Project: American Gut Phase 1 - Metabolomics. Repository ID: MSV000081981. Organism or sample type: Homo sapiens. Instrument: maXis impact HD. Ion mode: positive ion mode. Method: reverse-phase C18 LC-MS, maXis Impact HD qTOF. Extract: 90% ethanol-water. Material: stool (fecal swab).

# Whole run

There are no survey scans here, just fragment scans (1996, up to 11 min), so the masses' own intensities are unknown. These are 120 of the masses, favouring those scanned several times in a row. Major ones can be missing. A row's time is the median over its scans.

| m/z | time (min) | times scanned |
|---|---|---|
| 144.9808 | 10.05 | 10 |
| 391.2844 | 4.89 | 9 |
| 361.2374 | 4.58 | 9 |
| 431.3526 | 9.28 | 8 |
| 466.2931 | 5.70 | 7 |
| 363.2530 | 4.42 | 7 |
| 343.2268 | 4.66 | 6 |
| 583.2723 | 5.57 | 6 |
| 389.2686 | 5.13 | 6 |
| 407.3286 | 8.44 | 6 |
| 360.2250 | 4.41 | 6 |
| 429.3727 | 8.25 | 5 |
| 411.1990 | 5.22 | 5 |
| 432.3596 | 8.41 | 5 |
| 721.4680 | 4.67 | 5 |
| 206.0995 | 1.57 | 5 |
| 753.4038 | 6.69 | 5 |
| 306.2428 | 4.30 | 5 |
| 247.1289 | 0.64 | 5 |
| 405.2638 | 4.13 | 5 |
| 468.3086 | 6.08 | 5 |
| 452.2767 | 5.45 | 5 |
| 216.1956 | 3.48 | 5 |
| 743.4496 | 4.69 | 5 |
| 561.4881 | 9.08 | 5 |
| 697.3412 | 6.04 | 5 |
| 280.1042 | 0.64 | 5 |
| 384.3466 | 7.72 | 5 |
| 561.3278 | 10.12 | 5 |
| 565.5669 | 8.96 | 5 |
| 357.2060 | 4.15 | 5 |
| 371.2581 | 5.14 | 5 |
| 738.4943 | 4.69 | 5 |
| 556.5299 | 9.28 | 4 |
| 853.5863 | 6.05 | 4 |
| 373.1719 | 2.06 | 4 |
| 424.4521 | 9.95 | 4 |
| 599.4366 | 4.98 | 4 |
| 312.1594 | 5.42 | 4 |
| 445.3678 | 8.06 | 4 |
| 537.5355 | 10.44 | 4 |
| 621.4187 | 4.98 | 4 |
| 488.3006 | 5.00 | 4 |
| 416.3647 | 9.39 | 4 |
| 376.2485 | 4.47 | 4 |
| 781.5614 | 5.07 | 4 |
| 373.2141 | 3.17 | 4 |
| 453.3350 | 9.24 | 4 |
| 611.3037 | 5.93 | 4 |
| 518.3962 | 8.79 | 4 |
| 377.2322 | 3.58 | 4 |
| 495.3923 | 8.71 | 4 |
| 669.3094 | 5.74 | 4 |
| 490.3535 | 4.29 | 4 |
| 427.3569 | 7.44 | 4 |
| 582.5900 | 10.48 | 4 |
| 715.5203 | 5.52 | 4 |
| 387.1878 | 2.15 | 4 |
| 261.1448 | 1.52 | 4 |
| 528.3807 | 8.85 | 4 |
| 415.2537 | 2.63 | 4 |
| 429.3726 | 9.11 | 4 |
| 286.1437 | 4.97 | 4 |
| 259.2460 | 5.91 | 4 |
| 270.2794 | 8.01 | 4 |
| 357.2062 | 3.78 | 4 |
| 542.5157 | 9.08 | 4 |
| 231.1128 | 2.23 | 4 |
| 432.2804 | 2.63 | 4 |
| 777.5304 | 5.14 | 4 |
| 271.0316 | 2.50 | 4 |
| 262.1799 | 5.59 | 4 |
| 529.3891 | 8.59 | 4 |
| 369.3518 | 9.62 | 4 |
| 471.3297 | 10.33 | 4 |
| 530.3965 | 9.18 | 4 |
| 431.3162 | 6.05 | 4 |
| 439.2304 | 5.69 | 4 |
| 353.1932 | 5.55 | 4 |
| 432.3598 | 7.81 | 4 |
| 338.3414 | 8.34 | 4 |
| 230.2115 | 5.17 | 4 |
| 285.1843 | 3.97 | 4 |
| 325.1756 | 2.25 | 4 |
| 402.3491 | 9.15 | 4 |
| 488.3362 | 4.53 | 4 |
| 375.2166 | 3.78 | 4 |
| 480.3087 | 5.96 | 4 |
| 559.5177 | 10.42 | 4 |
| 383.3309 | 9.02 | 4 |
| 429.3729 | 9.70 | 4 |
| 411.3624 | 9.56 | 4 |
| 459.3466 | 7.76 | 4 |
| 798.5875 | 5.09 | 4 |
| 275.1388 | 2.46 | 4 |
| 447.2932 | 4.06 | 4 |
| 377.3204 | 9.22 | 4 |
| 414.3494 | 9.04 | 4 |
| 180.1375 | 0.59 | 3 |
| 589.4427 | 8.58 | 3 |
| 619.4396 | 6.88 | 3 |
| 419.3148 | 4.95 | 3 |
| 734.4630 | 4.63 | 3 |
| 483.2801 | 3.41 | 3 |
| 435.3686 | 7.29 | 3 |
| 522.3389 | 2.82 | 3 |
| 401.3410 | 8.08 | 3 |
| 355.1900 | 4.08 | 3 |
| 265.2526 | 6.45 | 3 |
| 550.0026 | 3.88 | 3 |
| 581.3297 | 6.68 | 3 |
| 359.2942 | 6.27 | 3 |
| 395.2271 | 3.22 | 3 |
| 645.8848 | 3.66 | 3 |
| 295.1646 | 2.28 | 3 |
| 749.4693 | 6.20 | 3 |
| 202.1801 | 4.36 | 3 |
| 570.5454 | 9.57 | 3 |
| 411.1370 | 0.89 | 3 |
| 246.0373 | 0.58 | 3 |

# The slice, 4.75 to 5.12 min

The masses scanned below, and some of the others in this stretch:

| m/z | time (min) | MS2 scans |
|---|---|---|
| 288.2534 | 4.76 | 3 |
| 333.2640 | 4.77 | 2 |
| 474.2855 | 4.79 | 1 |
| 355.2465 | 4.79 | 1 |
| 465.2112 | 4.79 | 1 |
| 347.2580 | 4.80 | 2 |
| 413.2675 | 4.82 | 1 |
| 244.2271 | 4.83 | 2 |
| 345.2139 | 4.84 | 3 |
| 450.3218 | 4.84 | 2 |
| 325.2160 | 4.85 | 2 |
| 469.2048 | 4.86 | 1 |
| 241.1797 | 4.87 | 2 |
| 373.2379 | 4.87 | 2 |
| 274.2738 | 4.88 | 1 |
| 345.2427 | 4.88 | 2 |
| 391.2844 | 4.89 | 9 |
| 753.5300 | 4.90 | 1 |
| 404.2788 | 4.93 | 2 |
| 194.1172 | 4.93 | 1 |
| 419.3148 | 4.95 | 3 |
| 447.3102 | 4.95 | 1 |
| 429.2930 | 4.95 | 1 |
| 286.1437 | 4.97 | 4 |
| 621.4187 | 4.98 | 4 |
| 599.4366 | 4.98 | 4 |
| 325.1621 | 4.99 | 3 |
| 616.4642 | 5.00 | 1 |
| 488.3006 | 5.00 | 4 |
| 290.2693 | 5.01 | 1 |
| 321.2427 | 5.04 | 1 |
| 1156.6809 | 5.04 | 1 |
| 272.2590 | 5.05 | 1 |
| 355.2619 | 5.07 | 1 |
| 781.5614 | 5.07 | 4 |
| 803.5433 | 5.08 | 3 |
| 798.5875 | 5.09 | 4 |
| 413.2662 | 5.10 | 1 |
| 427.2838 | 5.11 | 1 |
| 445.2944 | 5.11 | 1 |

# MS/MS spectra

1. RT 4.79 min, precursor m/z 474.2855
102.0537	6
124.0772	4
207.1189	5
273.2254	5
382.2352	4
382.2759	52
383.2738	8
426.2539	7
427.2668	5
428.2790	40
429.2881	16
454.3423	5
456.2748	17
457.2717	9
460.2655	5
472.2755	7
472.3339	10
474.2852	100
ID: Ion formula probably C27H40NO6+.

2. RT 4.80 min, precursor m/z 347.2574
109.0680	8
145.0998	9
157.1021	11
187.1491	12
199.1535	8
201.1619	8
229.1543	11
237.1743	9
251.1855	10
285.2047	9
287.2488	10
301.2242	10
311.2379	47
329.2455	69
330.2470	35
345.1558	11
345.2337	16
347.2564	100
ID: Ion formula probably C22H35O3+.

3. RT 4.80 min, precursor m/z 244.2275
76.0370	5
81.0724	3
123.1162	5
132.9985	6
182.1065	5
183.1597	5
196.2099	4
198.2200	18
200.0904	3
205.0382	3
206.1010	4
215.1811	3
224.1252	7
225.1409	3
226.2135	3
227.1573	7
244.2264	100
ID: Ion formula probably C14H30NO2+. This scan alone may not settle the call.

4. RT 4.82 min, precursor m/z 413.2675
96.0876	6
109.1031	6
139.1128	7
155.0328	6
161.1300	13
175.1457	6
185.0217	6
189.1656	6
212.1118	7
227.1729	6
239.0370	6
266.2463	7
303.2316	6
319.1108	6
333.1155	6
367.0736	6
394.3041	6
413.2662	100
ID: Ion formula probably C24H38NaO4+. This scan alone may not settle the call.

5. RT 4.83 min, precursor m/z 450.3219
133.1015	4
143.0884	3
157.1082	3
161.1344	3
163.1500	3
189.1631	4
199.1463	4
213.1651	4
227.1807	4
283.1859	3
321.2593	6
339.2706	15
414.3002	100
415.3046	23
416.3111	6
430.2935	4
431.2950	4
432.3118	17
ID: Likely formula C26H43NO5 ([M+H]+, ion C26H44NO5+). Likely class: Steroids and steroid derivatives. This scan alone may not settle the call.
Possible structures for C26H43NO5 [M+H]+ (probability): glycodeoxycholic acid, CC(CCC(=O)NCC(=O)O)C1CCC2C3CCC4CC(O)CCC4(C)C3CC(O)C12C (0.23); Glycohyodeoxycholic acid, CC(CCC(=O)NCC(=O)O)C1CCC2C3CC(O)C4CC(O)CCC4(C)C3CCC12C (0.03); something else (0.74)
Fragment ions: 414.3002 C26H40NO3+ (loss of 2 H2O); 432.3118 C26H42NO4+ (loss of H2O)

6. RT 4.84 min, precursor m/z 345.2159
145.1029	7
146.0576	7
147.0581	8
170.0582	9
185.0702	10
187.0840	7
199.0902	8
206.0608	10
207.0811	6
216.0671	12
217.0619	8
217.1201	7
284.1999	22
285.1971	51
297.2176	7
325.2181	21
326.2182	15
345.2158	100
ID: Ion formula probably C20H29N2O3+. This scan alone may not settle the call.

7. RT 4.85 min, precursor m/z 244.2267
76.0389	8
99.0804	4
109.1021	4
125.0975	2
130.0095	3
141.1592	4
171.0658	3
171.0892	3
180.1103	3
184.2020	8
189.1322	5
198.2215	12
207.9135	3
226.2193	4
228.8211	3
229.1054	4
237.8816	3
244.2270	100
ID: Ion formula probably C14H30NO2+.

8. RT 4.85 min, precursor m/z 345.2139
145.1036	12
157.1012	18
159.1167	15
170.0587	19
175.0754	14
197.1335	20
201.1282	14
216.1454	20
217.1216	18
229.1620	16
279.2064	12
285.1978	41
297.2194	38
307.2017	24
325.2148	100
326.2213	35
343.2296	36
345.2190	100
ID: By mass alone: 159.1167 C12H15+.

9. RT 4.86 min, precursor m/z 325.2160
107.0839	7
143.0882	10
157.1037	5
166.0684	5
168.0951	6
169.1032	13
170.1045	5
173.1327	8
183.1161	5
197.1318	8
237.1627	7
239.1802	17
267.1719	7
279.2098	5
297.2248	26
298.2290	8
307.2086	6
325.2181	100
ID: Precursor loses CH2O2 to 279.2098. By mass alone: 173.1327 C13H17+.

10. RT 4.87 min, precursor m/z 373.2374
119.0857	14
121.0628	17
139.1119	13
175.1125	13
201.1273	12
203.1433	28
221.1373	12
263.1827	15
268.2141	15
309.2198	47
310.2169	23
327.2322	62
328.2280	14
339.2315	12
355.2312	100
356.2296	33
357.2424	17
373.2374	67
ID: Likely formula C23H32O4 ([M+H]+, ion C23H33O4+).

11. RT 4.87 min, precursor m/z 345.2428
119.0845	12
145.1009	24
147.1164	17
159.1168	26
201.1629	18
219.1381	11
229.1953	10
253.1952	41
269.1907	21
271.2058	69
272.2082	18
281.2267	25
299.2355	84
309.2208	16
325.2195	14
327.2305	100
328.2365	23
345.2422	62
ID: Composition C22H33O3+; not identified further.
Fragment ions: 119.0845 C9H11+; 145.1009 C11H13+; 147.1164 C11H15+; 159.1168 C12H15+; 201.1629 C15H21+; 219.1381 C14H19O2+; 229.1953 C17H25+; 253.1952 C19H25+ (loss of C3H8O3); 269.1907 C19H25O+ (loss of C3H8O2); 271.2058 C19H27O+ (loss of C3H6O2); 281.2267 C21H29+ (loss of CH2O2 + H2O); 309.2208 C22H29O+ (loss of 2 H2O); 345.2422 C22H33O3+ precursor

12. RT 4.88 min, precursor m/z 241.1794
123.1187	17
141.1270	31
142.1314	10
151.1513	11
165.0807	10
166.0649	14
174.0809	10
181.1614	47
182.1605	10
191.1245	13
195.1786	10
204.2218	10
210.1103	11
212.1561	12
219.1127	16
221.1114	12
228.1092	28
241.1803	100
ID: Composition C14H25O3+; not identified further. This scan alone may not settle the call. Some main peaks are unassigned, so the spectrum may be mixed.

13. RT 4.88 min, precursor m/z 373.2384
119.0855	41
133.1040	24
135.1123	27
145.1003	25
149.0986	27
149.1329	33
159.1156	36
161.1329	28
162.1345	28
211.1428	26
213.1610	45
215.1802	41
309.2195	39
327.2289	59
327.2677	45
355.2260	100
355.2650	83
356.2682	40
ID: By mass alone: 149.1329 C11H17+, 135.1123 C5H15N2O2+, 119.0855 C9H11+.

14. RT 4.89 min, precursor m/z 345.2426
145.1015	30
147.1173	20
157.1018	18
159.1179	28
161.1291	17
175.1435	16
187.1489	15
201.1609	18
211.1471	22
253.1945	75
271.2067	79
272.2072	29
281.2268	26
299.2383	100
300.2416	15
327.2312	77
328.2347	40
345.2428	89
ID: Composition C22H33O3+; not identified further.

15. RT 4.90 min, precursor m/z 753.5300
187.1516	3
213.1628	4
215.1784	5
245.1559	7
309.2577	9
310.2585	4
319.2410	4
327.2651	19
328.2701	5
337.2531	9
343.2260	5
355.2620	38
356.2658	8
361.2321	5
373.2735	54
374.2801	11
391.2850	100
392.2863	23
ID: Ion formula probably C46H73O8+.
Fragment ions: 213.1628 C16H21+; 215.1784 C16H23+; 309.2577 C23H33+; 337.2531 C24H33O+; 343.2260 C22H31O3+; 355.2620 C24H35O2+; 373.2735 C24H37O3+; 391.2850 C24H39O4+

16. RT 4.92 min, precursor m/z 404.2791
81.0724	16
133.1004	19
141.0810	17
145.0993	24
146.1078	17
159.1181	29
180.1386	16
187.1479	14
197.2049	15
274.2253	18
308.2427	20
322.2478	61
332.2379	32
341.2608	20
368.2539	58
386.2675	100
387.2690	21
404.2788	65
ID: Composition C24H38NO4+; not identified further.

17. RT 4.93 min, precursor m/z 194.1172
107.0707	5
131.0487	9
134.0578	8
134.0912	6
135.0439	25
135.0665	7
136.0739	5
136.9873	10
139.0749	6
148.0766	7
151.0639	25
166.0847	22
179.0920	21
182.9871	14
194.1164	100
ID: Tentatively Ethyl 4-(dimethylamino)benzoate, CCOC(=O)c1ccc(N(C)C)cc1 (C11H15NO2, [M+H]+).

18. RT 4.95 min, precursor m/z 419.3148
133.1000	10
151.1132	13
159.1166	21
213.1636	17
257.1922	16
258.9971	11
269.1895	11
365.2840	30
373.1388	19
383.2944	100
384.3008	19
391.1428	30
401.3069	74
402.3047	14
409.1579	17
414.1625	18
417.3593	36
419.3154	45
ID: Likely formula C26H42O4 ([M+H]+, ion C26H43O4+).

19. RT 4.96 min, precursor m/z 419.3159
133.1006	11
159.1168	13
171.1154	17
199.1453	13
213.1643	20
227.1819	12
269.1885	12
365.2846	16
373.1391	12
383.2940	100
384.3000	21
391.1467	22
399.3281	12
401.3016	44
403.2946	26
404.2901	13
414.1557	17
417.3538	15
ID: Likely formula C26H42O4 ([M+H]+, ion C26H43O4+).

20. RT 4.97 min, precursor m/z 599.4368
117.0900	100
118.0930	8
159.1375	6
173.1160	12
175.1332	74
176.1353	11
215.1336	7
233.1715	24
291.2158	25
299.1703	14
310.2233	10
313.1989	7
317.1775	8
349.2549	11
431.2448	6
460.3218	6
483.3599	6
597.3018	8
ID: Tentatively PPG (10), CC(O)COC(C)COC(C)COC(C)COC(C)COC(C)COC(C)COC(C)COC(C)COC(C)CO (C30H62O11, [M+H]+). Likely class: Organooxygen compounds.
Possible structures for C30H62O11 [M+H]+ (probability): PPG (10), CC(O)COC(C)COC(C)COC(C)COC(C)COC(C)COC(C)COC(C)COC(C)COC(C)CO (0.60); CC(O)COC(C)COC(C)COC(C)COC(C)COCC(C)OCC(C)OCC(C)OCC(C)OCC(C)O (0.18); something else (0.22)
Fragment ions: 117.0900 C6H13O2+; 159.1375 C9H19O2+; 175.1332 C9H19O3+; 291.2158 C15H31O5+; 299.1703 C12H27O8+

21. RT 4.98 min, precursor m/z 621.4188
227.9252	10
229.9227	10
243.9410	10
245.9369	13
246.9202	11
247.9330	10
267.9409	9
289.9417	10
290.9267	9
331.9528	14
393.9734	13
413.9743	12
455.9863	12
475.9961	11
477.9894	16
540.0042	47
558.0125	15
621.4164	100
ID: Appears at about the same time as scan 20, and together they fit one molecule, C30H62O11, as [M+H]+ there and [M+Na]+ here. So this ion is probably C30H62NaO11+.

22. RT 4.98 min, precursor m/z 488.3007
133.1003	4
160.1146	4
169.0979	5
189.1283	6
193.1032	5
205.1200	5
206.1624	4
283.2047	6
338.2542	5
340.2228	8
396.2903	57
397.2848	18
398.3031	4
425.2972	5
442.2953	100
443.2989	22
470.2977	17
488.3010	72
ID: Likely formula C28H41NO6 ([M+H]+, ion C28H42NO6+).
Fragment ions: 283.2047 C20H27O+; 338.2542 C16H36NO6+; 396.2903 C26H38NO2+ (loss of C2H4O4); 442.2953 C27H40NO4+ (loss of CH2O2); 488.3010 C28H42NO6+ precursor

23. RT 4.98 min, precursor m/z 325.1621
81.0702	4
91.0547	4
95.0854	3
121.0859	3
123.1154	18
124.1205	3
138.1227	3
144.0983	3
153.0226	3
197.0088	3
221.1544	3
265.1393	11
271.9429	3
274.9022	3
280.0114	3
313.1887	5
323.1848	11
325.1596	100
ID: By mass alone: 121.0859 C5H13O3+, 95.0854 C7H11+, 81.0702 C6H9+.

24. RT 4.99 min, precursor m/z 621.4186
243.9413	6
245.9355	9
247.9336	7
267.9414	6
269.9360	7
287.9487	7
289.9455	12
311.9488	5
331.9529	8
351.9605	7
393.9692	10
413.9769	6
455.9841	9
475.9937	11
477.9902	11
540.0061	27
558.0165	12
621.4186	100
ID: Comes out with scan 20, and together they fit one molecule, C30H62O11, as [M+H]+ there and [M+Na]+ here. So this ion is probably C30H62NaO11+.

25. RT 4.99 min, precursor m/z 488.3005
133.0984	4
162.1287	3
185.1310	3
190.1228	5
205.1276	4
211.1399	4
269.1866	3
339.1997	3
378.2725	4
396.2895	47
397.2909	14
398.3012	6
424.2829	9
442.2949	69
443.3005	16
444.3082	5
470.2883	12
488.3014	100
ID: Likely formula C28H41NO6 ([M+H]+, ion C28H42NO6+).
Fragment ions: 190.1228 C12H16NO+; 396.2895 C26H38NO2+ (loss of C2H4O4); 424.2829 C24H40O6+•; 442.2949 C27H40NO4+ (loss of CH2O2); 488.3014 C28H42NO6+ precursor

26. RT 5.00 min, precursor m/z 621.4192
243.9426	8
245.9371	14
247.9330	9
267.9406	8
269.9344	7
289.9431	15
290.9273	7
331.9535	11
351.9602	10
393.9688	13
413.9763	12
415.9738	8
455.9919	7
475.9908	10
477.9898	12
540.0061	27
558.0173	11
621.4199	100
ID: Appears at about the same time as scan 20, and the two masses fit one molecule, C30H62O11, as [M+H]+ there and [M+Na]+ here. So this ion is probably C30H62NaO11+.

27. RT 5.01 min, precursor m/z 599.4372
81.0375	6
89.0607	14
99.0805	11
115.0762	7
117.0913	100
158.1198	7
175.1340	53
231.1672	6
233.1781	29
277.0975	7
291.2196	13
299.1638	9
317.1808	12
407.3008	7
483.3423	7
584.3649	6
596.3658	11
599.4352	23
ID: Likely PPG (10), CC(O)COC(C)COC(C)COC(C)COC(C)COC(C)COC(C)COC(C)COC(C)COC(C)CO (C30H62O11, [M+H]+).

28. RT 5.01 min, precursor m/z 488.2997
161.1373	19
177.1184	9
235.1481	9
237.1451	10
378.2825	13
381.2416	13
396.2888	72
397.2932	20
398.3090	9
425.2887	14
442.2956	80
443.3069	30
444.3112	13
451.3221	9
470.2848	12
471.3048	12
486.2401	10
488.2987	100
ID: Composition C28H42NO6+; not identified further. This scan alone may not settle the call.

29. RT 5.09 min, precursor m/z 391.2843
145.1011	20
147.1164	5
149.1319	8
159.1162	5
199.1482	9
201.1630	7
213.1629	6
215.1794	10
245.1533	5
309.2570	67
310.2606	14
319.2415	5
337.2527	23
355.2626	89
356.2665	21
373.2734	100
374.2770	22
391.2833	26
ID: Putatively 12-Ketolithocholic acid (C24H38O4, [M+H]+): C1(=O)CC2C(CCC3CC(O)CCC32C)C2CCC(C(C)CCC(=O)O)C12C A positional isomer or stereoisomer could give the same spectrum. Belongs to Steroids and steroid derivatives.
Fragment ions: 145.1011 C11H13+; 149.1319 C11H17+; 199.1482 C15H19+; 201.1630 C15H21+; 213.1629 C16H21+; 215.1794 C16H23+; 245.1533 C16H21O2+; 309.2570 C23H33+; 319.2415 C24H31+; 337.2527 C24H33O+ (loss of 3 H2O); 355.2626 C24H35O2+ (loss of 2 H2O); 373.2734 C24H37O3+ (loss of H2O); 391.2833 C24H39O4+ precursor

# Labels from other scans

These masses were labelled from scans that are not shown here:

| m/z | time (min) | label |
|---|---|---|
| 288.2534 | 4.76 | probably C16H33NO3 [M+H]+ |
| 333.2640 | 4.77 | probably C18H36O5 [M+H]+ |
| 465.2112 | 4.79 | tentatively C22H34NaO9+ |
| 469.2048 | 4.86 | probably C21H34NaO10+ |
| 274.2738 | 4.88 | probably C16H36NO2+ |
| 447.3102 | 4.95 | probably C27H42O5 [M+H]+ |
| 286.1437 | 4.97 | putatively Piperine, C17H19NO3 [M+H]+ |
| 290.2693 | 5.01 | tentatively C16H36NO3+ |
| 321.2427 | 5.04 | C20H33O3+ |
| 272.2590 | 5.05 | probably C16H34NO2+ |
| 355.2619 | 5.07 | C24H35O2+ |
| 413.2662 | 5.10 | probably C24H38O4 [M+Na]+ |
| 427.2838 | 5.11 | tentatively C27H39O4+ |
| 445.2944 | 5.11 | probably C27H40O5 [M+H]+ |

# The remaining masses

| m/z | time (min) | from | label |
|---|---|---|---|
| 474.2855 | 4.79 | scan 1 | tentatively C27H40NO6+ |
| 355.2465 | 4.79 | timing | probably [M+Na]+ of the molecule that gives 333.2640 (C18H36O5) |
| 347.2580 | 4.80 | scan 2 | tentatively C22H35O3+ |
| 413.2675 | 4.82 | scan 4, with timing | probably [M+Na]+ of the molecule that gives 391.2844 (putatively 12-Ketolithocholic acid) |
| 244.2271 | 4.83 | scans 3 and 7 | tentatively C14H30NO2+ |
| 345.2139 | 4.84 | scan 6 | tentatively C20H29N2O3+ |
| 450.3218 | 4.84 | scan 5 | probably C26H43NO5 [M+H]+ |
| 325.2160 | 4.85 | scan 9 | unknown |
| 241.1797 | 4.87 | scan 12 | probably C14H25O3+ (the spectrum may be mixed) |
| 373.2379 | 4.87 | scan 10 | probably C23H32O4 [M+H]+ |
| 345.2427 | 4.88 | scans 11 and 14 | C22H33O3+ |
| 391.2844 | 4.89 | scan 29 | putatively 12-Ketolithocholic acid, C24H38O4 [M+H]+ |
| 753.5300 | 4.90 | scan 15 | tentatively C46H73O8+ |
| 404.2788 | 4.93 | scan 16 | probably C24H38NO4+ |
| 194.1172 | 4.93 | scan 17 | tentatively Ethyl 4-(dimethylamino)benzoate, C11H15NO2 [M+H]+ |
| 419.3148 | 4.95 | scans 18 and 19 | probably C26H42O4 [M+H]+ |
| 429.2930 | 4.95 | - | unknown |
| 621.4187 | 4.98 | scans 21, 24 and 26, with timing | probably [M+Na]+ of the molecule that gives 599.4366 (likely PPG (10)), usually a lab contaminant |
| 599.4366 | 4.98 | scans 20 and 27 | likely PPG (10), C30H62O11 [M+H]+, usually a lab contaminant |
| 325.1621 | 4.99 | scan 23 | unknown |
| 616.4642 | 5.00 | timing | probably [M+NH4]+ of the molecule that gives 599.4366 (likely PPG (10)), usually a lab contaminant |
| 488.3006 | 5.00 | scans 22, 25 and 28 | probably C28H41NO6 [M+H]+ |
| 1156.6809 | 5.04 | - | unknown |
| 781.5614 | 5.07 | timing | probably [2M+H]+ of the molecule that gives 413.2662 (C24H38O4) |
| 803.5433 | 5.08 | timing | probably [2M+Na]+ of the molecule that gives 413.2662 (C24H38O4) |
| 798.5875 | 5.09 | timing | probably [2M+NH4]+ of the molecule that gives 413.2662 (C24H38O4) |

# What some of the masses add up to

- At 4.77 min, 2 masses probably come from one molecule, C18H36O5: 333.2640 [M+H]+ and 355.2465 [M+Na]+.
- At 4.89 min, 2 masses probably come from one molecule, putatively 12-Ketolithocholic acid (C24H38O4): 391.2844 [M+H]+ and 413.2675 [M+Na]+.
- At 4.98 min, 3 masses probably come from one molecule, likely PPG (10) (C30H62O11), usually a lab contaminant: 599.4366 [M+H]+, 621.4187 [M+Na]+ and 616.4642 [M+NH4]+.
- At 5.10 min, 4 masses probably come from one molecule, C24H38O4: 413.2662 [M+Na]+, 781.5614 [2M+H]+, 803.5433 [2M+Na]+ and 798.5875 [2M+NH4]+.